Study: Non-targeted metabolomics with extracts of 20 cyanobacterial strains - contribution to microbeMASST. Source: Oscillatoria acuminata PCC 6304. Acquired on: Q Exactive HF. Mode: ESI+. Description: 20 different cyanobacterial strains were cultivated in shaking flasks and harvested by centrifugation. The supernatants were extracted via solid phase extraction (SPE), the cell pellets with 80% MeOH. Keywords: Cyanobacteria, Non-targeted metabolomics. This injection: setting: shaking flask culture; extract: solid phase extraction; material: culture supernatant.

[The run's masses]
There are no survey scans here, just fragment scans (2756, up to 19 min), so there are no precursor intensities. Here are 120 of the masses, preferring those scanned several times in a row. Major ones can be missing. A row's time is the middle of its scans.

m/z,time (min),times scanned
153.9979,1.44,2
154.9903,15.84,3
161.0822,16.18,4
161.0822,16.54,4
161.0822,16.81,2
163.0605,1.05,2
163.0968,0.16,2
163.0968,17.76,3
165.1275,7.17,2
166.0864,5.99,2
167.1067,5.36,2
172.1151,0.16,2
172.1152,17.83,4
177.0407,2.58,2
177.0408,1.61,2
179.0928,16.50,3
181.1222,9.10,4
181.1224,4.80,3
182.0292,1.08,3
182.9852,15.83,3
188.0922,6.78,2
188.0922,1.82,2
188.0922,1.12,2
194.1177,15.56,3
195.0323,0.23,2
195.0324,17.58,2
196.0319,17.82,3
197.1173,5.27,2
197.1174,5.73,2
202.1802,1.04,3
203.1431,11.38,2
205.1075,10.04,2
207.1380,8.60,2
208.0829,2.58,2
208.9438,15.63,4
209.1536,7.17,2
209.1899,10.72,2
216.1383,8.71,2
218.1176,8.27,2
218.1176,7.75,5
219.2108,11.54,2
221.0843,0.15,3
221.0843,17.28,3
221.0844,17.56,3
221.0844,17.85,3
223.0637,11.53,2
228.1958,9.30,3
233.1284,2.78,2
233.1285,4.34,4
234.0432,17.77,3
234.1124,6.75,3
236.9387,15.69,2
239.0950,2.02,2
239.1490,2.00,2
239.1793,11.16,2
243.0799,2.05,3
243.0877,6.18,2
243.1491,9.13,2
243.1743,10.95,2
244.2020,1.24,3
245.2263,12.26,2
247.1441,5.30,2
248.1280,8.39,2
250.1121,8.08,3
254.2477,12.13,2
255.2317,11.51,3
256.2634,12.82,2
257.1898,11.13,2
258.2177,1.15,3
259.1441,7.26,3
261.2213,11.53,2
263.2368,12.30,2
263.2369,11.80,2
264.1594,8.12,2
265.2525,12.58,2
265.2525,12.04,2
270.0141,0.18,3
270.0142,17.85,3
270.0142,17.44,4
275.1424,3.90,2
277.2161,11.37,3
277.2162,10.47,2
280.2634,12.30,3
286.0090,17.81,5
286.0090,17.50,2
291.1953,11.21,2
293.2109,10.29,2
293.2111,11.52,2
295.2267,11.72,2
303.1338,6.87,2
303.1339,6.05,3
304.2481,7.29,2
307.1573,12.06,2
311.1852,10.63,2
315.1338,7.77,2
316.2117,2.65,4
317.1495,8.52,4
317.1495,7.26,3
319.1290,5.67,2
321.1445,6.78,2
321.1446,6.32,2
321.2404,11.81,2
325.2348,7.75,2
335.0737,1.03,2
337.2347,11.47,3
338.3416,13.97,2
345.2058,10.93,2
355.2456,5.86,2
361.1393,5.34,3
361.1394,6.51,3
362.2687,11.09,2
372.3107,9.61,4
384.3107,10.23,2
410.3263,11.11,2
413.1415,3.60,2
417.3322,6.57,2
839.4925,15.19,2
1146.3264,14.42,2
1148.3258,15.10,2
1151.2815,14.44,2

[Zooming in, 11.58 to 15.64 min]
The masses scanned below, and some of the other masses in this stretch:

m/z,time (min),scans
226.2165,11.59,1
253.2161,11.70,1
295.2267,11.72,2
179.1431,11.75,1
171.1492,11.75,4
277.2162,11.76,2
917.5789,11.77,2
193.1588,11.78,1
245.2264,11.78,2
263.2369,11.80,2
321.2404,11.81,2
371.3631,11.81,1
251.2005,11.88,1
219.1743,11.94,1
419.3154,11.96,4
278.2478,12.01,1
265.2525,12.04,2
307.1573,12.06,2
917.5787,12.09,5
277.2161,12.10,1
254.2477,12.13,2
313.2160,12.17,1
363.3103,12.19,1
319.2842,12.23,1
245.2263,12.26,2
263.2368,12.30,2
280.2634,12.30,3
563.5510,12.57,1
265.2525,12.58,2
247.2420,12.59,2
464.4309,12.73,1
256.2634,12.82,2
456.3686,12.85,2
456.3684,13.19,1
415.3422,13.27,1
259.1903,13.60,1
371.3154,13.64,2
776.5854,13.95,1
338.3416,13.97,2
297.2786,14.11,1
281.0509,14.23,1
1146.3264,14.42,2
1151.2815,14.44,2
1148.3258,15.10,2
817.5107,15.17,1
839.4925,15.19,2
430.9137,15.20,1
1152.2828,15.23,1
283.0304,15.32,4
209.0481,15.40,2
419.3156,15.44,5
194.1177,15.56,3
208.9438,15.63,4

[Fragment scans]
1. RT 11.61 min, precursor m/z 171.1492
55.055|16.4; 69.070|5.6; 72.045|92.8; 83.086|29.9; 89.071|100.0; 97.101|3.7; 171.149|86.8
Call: C9H19N2O+; most likely C9H18N2O as [M+H]+. No structure assigned. (p = 0.90).
Ranked candidates for C9H18N2O [M+H]+:
- 3-Cyclohexyl-1,1-dimethylurea, CN(C)C(=O)NC1CCCCC1 0.28
- none of these 0.72
Peaks:
- 171.149 C9H19N2O+ precursor
- 89.071 C3H9N2O+ loss of C6H10
- 83.086 C6H11+ loss of C3H8N2O
- 72.045 C3H6NO+ loss of C6H13N
- 69.070 C5H9+
- 55.055 C4H7+

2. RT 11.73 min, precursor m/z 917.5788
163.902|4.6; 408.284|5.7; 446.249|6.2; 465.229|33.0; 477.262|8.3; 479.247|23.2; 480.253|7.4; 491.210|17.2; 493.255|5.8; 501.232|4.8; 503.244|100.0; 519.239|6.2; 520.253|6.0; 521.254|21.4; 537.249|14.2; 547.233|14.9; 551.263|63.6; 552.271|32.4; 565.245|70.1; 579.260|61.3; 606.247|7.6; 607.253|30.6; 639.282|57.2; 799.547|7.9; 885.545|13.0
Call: Best ion formula, uncertain: C56H77N4O7+. (p = 0.54).
Ranked candidates for C56H76N4O7 [M+H]+:
- C=Cc1c(C)c2cc3nc(c4c5nc(cc6[nH]c(cc1[nH]2)c(C)c6CC)C(C)=C5C(=O)OC4(OC)C(=O)OC)C(CCC(=O)OCC=C(C)CCCC(C)CCCC(C)CCCC(C)C)C3C 0.27
- C=Cc1c2[nH]c(c1C)C=C1N=C(C(=C(O)C(=O)OC)C3=NC(=CC4=NC(=C2)C(C)=C4CC)C(C)=C3C(=O)OC)C(CCC(=O)OCC=C(C)CCCC(C)CCCC(C)CCCC(C)C)C1C 0.04
- none of these 0.69
Peaks:
- 639.282 C36H39N4O7+
- 565.245 C33H33N4O5+
- 552.271 C30H38N3O7+
- 551.263 C30H37N3O7+•
- 547.233 C30H33N3O7+•
- 537.249 C29H35N3O7+•
- 521.254 C31H37O7+
- 493.255 C37H33O+
- 446.249 C32H32NO+

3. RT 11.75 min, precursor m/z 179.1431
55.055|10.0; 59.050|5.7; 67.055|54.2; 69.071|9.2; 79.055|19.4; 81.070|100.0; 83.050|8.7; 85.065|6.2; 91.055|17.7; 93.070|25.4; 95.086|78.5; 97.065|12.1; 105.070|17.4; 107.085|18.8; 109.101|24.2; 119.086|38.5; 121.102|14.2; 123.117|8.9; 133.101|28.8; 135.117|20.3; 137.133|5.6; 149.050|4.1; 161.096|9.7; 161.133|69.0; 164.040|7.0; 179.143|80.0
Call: Composition C12H19O+; not identified further. (p = 1.00).
Peaks:
- 179.143 C12H19O+ precursor
- 161.133 C12H17+ loss of H2O
- 137.133 C10H17+ loss of C2H2O
- 135.117 C10H15+ loss of C2H4O
- 133.101 C10H13+ loss of C2H6O
- 123.117 C9H15+ loss of C3H4O
- 121.102 C9H13+ loss of C3H6O
- 119.086 C9H11+ loss of C3H8O
- 109.101 C8H13+ loss of C4H6O
- 107.085 C8H11+ loss of C4H8O
- 105.070 C8H9+ loss of C4H10O
- 97.065 C6H9O+ loss of C6H10
- 95.086 C7H11+ loss of C5H8O
- 93.070 C7H9+ loss of C5H10O
- 91.055 C7H7+ loss of C5H12O
- 85.065 C5H9O+ loss of C7H10
- 83.050 C5H7O+ loss of C7H12
- 81.070 C6H9+ loss of C6H10O
- 79.055 C6H7+
- 69.071 C5H9+
- 67.055 C5H7+
- 59.050 C3H7O+
- 55.055 C4H7+

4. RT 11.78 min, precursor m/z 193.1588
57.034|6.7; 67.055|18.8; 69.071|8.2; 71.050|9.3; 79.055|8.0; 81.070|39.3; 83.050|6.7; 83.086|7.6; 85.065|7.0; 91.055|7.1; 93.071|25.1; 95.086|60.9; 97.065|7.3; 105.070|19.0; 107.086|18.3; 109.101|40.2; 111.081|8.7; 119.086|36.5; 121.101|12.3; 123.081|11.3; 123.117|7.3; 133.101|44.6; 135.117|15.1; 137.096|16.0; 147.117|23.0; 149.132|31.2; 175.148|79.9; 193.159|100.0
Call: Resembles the [M+H-2H2O]+ spectrum of 12-Hydroxy lauric acid (O=C(O)CCCCCCCCCCCO, m/z 181.1587); the precursor differs by +C. (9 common, 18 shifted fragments) Ion formula C13H21O+.
Peaks:
- 193.159 C13H21O+ precursor
- 175.148 C13H19+ loss of H2O
- 149.132 C11H17+ loss of C2H4O
- 147.117 C11H15+ loss of C2H6O
- 137.096 C9H13O+ loss of C4H8
- 135.117 C10H15+ loss of C3H6O
- 133.101 C10H13+ loss of C3H8O
- 123.117 C9H15+ loss of C4H6O
- 123.081 C8H11O+ loss of C5H10
- 121.101 C9H13+ loss of C4H8O
- 119.086 C9H11+ loss of C4H10O
- 111.081 C7H11O+ loss of C6H10
- 109.101 C8H13+ loss of C5H8O
- 107.086 C8H11+ loss of C5H10O
- 105.070 C8H9+ loss of C5H12O
- 97.065 C6H9O+ loss of C7H12
- 95.086 C7H11+ loss of C6H10O
- 93.071 C7H9+
- 91.055 C7H7+
- 85.065 C5H9O+
- 83.086 C6H11+
- 83.050 C5H7O+
- 81.070 C6H9+
- 79.055 C6H7+
- 71.050 C4H7O+
- 69.071 C5H9+
- 67.055 C5H7+
- 57.034 C3H5O+

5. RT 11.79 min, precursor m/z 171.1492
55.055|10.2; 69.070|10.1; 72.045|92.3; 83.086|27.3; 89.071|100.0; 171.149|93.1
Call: C9H19N2O+; most likely C9H18N2O as [M+H]+. No structure assigned. (p = 0.90).
Ranked candidates for C9H18N2O [M+H]+:
- 3-Cyclohexyl-1,1-dimethylurea, CN(C)C(=O)NC1CCCCC1 0.28
- none of these 0.72
Peaks:
- 171.149 C9H19N2O+ precursor
- 89.071 C3H9N2O+ loss of C6H10
- 83.086 C6H11+ loss of C3H8N2O
- 72.045 C3H6NO+ loss of C6H13N
- 69.070 C5H9+
- 55.055 C4H7+

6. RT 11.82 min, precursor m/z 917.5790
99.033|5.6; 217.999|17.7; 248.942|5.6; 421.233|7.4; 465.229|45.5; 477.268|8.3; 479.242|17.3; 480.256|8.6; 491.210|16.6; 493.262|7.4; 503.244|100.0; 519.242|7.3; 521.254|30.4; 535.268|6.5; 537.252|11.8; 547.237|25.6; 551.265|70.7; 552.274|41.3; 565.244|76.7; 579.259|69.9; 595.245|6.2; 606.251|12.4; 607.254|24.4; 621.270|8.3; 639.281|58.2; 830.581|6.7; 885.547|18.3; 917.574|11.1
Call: Best ion formula, uncertain: C56H77N4O7+. (p = 0.54).
Ranked candidates for C56H76N4O7 [M+H]+:
- C=Cc1c(C)c2cc3nc(c4c5nc(cc6[nH]c(cc1[nH]2)c(C)c6CC)C(C)=C5C(=O)OC4(OC)C(=O)OC)C(CCC(=O)OCC=C(C)CCCC(C)CCCC(C)CCCC(C)C)C3C 0.27
- C=Cc1c2[nH]c(c1C)C=C1N=C(C(=C(O)C(=O)OC)C3=NC(=CC4=NC(=C2)C(C)=C4CC)C(C)=C3C(=O)OC)C(CCC(=O)OCC=C(C)CCCC(C)CCCC(C)CCCC(C)C)C1C 0.04
- none of these 0.69
Peaks:
- 917.574 C56H77N4O7+ precursor
- 606.251 C37H36NO7+
- 595.245 C35H35N2O7+
- 551.265 C30H37N3O7+•
- 537.252 C32H33N4O4+
- 521.254 C31H37O7+
- 493.262 C31H33N4O2+
- 491.210 C30H27N4O3+
- 480.256 C32H34NO3+
- 479.242 C27H33N3O5+•

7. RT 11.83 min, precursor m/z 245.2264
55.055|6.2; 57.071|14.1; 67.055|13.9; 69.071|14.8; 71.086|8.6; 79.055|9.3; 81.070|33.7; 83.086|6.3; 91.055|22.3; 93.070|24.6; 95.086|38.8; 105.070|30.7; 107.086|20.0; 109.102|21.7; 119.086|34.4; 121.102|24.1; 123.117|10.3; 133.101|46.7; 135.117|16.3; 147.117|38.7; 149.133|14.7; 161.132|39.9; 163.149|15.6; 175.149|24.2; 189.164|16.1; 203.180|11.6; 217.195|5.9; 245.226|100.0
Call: Composition C18H29+; not identified further. (p = 1.00).
Ranked candidates for C18H30O [M+H-H2O]+:
- octadeca-7,9,12,15-tetraen-6-ol, CCC=CCC=CCC=CC=CC(O)CCCCC 0.38
- octadeca-3,6,10,12-tetraen-9-ol, CCC=CCC=CCC(O)C=CC=CCCCCC 0.06
- octadeca-4,6,9,12-tetraen-3-ol, CCCCCC=CCC=CCC=CC=CC(O)CC 0.04
- none of these 0.52
Peaks:
- 245.226 C18H29+ precursor
- 217.195 C16H25+ loss of C2H4
- 203.180 C15H23+ loss of C3H6
- 189.164 C14H21+ loss of C4H8
- 175.149 C13H19+ loss of C5H10
- 163.149 C12H19+ loss of C6H10
- 161.132 C12H17+ loss of C6H12
- 149.133 C11H17+ loss of C7H12
- 147.117 C11H15+ loss of C7H14
- 135.117 C10H15+
- 133.101 C10H13+
- 123.117 C9H15+
- 121.102 C9H13+
- 119.086 C9H11+
- 109.102 C8H13+
- 107.086 C8H11+
- 105.070 C8H9+
- 95.086 C7H11+
- 93.070 C7H9+
- 91.055 C7H7+
- 83.086 C6H11+
- 81.070 C6H9+
- 79.055 C6H7+
- 71.086 C5H11+
- 69.071 C5H9+
- 67.055 C5H7+
- 57.071 C4H9+
- 55.055 C4H7+

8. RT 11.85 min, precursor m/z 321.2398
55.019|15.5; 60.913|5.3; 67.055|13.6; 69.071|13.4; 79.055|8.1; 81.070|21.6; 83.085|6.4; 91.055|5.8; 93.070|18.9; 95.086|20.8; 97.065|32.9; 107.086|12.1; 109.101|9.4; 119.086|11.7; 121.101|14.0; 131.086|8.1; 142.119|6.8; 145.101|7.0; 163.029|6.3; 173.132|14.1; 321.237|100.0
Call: Fragments with one fitting formula: 121.101 C9H13+, 119.086 C9H11+, 109.101 C8H13+, 107.086 C8H11+, 97.065 C6H9O+, 95.086 C7H11+, 93.070 C7H9+, 91.055 C7H7+, 83.085 C6H11+, 81.070 C6H9+, 79.055 C6H7+, 67.055 C5H7+. Candidate ion formulas, none certain: C18H34NaO3+ 0.10. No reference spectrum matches.

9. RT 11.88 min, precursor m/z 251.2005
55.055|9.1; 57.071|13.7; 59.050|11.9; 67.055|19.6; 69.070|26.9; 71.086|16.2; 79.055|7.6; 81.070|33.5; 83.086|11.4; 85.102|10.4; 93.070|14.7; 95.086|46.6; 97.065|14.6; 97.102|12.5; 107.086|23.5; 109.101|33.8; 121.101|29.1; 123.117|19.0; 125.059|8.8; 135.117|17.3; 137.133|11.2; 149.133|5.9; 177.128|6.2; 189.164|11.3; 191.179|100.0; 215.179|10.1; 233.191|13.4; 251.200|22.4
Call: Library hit: Sclareolide; C16H26O2; [M+H]+; CC1(C)CCCC2(C)C1CCC1(C)OC(=O)CC12. Compound class: Organoheterocyclic compounds / Naphthofurans.
Peaks:
- 251.200 C16H27O2+ precursor
- 233.191 C16H25O+ loss of H2O
- 215.179 C16H23+ loss of 2 H2O
- 191.179 C14H23+ loss of C2H4O2
- 189.164 C14H21+ loss of C2H6O2
- 177.128 C12H17O+ loss of C4H10O
- 149.133 C11H17+
- 137.133 C10H17+
- 135.117 C10H15+
- 123.117 C9H15+
- 121.101 C9H13+
- 109.101 C8H13+
- 107.086 C8H11+
- 97.102 C7H13+
- 97.065 C6H9O+
- 95.086 C7H11+
- 93.070 C7H9+
- 83.086 C6H11+
- 81.070 C6H9+
- 79.055 C6H7+
- 69.070 C5H9+
- 67.055 C5H7+
- 59.050 C3H7O+
- 57.071 C4H9+
- 55.055 C4H7+

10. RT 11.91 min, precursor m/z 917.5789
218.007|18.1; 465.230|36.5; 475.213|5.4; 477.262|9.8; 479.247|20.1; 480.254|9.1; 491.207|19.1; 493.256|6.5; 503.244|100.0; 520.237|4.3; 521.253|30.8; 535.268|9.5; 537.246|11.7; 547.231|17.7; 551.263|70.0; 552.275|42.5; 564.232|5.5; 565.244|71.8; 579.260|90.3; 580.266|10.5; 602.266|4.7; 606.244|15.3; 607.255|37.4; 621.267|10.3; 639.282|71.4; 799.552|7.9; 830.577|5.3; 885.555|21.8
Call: Best ion formula, uncertain: C56H77N4O7+. (p = 0.54).
Ranked candidates for C56H76N4O7 [M+H]+:
- C=Cc1c(C)c2cc3nc(c4c5nc(cc6[nH]c(cc1[nH]2)c(C)c6CC)C(C)=C5C(=O)OC4(OC)C(=O)OC)C(CCC(=O)OCC=C(C)CCCC(C)CCCC(C)CCCC(C)C)C3C 0.27
- C=Cc1c2[nH]c(c1C)C=C1N=C(C(=C(O)C(=O)OC)C3=NC(=CC4=NC(=C2)C(C)=C4CC)C(C)=C3C(=O)OC)C(CCC(=O)OCC=C(C)CCCC(C)CCCC(C)CCCC(C)C)C1C 0.04
- none of these 0.69
Peaks:
- 885.555 C55H73N4O6+ loss of CH4O
- 639.282 C36H39N4O7+
- 607.255 C35H35N4O6+
- 602.266 C37H36N3O5+
- 551.263 C30H37N3O7+•
- 521.253 C29H35N3O6+•
- 503.244 C31H35O6+
- 491.207 C29H31O7+
- 479.247 C32H33NO3+•
- 477.262 C25H37N2O7+

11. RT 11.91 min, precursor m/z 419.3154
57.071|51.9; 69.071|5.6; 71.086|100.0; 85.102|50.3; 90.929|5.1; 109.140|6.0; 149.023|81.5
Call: Fragments with one fitting formula: 149.023 C8H5O3+, 85.102 C6H13+, 71.086 C5H11+. Formula: undetermined. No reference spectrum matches.

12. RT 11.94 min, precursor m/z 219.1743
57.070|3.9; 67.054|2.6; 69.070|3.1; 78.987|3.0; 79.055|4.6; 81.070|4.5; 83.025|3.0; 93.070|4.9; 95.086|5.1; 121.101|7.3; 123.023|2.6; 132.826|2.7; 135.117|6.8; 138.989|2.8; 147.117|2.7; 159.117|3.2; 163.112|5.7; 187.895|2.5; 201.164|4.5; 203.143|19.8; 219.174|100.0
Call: Likely 3,5-Di-tert-butyl-4-hydroxybenzyl alcohol, CC(C)(C)c1cc(CO)cc(C(C)(C)C)c1O (C15H24O2, [M+H-H2O]+). (p = 0.78).
Ranked candidates for C15H24O2 [M+H-H2O]+:
- 3,5-Di-tert-butyl-4-hydroxybenzyl alcohol, CC(C)(C)c1cc(CO)cc(C(C)(C)C)c1O 0.78
- none of these 0.22
Peaks:
- 219.174 C15H23O+ precursor
- 203.143 C14H19O+ loss of CH4
- 201.164 C15H21+ loss of H2O
- 163.112 C11H15O+ loss of C4H8
- 159.117 C12H15+ loss of C3H8O
- 147.117 C11H15+ loss of C4H8O
- 135.117 C10H15+ loss of C5H8O
- 121.101 C9H13+ loss of C6H10O
- 95.086 C7H11+
- 93.070 C7H9+
- 81.070 C6H9+
- 79.055 C6H7+
- 69.070 C5H9+
- 67.054 C5H7+
- 57.070 C4H9+

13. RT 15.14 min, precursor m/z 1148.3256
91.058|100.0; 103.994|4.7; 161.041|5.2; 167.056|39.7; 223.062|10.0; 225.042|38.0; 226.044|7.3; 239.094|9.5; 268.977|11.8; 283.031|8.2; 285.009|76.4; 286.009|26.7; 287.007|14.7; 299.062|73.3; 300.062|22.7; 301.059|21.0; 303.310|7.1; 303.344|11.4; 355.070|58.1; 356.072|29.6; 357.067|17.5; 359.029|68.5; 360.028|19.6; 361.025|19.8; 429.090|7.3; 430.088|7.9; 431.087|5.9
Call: Likely siloxane background ion. (p = 0.95)

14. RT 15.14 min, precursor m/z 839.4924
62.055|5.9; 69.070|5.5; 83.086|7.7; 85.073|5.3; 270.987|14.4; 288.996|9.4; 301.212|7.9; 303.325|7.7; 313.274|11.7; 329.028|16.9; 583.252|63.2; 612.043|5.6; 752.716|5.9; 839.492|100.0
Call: Fragments with one fitting formula: 83.086 C6H11+, 69.070 C5H9+. Formula: undetermined. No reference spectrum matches.

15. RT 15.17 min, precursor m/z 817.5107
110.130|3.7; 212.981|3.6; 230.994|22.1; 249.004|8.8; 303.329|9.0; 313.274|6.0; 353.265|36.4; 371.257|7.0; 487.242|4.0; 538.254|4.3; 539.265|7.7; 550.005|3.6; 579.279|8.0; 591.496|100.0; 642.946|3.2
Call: Probably SQDG 32:0, C41H78O12S, as [M+Na]+. Another ion of the same compound would help confirm this. (p = 0.77).
Peaks:
- 313.274 C19H37O3+

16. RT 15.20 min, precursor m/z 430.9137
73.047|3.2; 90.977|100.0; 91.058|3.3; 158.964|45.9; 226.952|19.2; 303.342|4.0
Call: Likely salt cluster ion. (p = 0.84)

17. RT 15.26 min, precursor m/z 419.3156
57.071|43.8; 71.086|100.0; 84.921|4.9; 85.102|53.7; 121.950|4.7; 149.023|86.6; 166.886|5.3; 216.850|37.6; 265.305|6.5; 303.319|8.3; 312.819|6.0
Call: Candidate ion formulas, none certain: C26H43O4+ 0.88. If right, neutral C26H42O4, [M+H]+. If C26H43O4+: assigned ions: 149.023 C8H5O3+, 85.102 C6H13+, 71.086 C5H11+, 57.071 C4H9+. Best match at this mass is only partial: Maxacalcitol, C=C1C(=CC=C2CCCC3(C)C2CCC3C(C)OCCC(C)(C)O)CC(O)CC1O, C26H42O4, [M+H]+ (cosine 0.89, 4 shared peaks).

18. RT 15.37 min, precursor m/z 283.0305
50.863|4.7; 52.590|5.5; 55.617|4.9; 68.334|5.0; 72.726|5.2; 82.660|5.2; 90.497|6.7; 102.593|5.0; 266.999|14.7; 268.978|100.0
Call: Likely inorganic or metal-containing ion. (p = 0.80)

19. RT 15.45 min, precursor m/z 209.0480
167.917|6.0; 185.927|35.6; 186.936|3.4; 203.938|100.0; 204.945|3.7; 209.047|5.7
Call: Likely inorganic or metal-containing ion. This scan alone may not settle the call. (p = 0.78)

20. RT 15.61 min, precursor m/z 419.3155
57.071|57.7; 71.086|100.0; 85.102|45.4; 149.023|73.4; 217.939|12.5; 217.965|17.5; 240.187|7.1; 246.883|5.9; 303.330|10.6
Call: Fragments with one fitting formula: 85.102 C6H13+, 71.086 C5H11+. Formula: undetermined. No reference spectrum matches.

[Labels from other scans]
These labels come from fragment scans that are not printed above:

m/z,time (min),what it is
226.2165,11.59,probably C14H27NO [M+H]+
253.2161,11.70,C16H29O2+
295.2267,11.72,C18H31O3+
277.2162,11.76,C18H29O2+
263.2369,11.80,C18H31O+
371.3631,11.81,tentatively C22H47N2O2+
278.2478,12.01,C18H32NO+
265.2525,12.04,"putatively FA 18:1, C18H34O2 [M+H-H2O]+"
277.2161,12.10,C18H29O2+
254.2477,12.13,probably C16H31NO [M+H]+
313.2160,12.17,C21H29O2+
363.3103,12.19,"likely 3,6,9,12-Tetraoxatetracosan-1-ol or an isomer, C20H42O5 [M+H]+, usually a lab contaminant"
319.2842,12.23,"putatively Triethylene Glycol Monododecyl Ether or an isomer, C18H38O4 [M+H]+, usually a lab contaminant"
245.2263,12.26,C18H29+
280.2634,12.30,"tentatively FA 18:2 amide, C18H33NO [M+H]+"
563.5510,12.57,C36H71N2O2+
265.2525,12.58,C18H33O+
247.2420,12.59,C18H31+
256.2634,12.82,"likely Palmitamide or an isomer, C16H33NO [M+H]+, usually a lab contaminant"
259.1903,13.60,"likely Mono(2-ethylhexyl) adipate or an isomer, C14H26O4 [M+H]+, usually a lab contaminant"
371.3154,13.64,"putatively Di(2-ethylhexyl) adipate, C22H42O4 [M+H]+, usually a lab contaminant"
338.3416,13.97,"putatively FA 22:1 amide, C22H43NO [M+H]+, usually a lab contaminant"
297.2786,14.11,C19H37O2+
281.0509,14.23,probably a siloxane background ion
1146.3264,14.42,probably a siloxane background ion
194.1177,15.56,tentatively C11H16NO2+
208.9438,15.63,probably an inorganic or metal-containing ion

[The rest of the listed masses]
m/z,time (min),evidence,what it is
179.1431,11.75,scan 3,C12H19O+
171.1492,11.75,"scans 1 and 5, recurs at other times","probably C9H18N2O [M+H]+ (perhaps background, or a peak's tail)"
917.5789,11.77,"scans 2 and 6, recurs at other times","tentatively C56H77N4O7+ (perhaps background, or a peak's tail)"
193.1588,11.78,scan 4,C13H21O+
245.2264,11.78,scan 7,C18H29+
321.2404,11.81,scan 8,unknown
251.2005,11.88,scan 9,"putatively Sclareolide, C16H26O2 [M+H]+"
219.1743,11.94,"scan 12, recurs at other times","likely 3,5-Di-tert-butyl-4-hydroxybenzyl alcohol, C15H24O2 [M+H-H2O]+, usually a lab contaminant (perhaps background, or a peak's tail)"
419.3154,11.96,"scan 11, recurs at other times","unknown (perhaps background, or a peak's tail)"
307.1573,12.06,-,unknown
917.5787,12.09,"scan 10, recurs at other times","tentatively C56H77N4O7+ (perhaps background, or a peak's tail)"
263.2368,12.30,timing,probably [M+H-NH3]+ of the molecule that gives 280.2634 (tentatively FA 18:2 amide)
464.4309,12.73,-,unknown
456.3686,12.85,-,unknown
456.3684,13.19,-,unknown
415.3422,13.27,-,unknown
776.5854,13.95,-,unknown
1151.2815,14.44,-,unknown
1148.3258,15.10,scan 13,probably a siloxane background ion
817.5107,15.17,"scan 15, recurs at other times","likely SQDG 32:0, C41H78O12S [M+Na]+ (perhaps background, or a peak's tail)"
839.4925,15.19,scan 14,unknown
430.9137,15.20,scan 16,probably a salt cluster ion
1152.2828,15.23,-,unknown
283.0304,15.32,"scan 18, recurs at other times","probably an inorganic or metal-containing ion (perhaps background, or a peak's tail)"
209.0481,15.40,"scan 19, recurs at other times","probably an inorganic or metal-containing ion (perhaps background, or a peak's tail)"
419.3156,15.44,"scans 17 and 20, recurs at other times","unknown (perhaps background, or a peak's tail)"

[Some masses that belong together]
- At 12.30 min, 2 masses probably come from one molecule, tentatively FA 18:2 amide (C18H33NO): 280.2634 [M+H]+ and 263.2368 [M+H-NH3]+.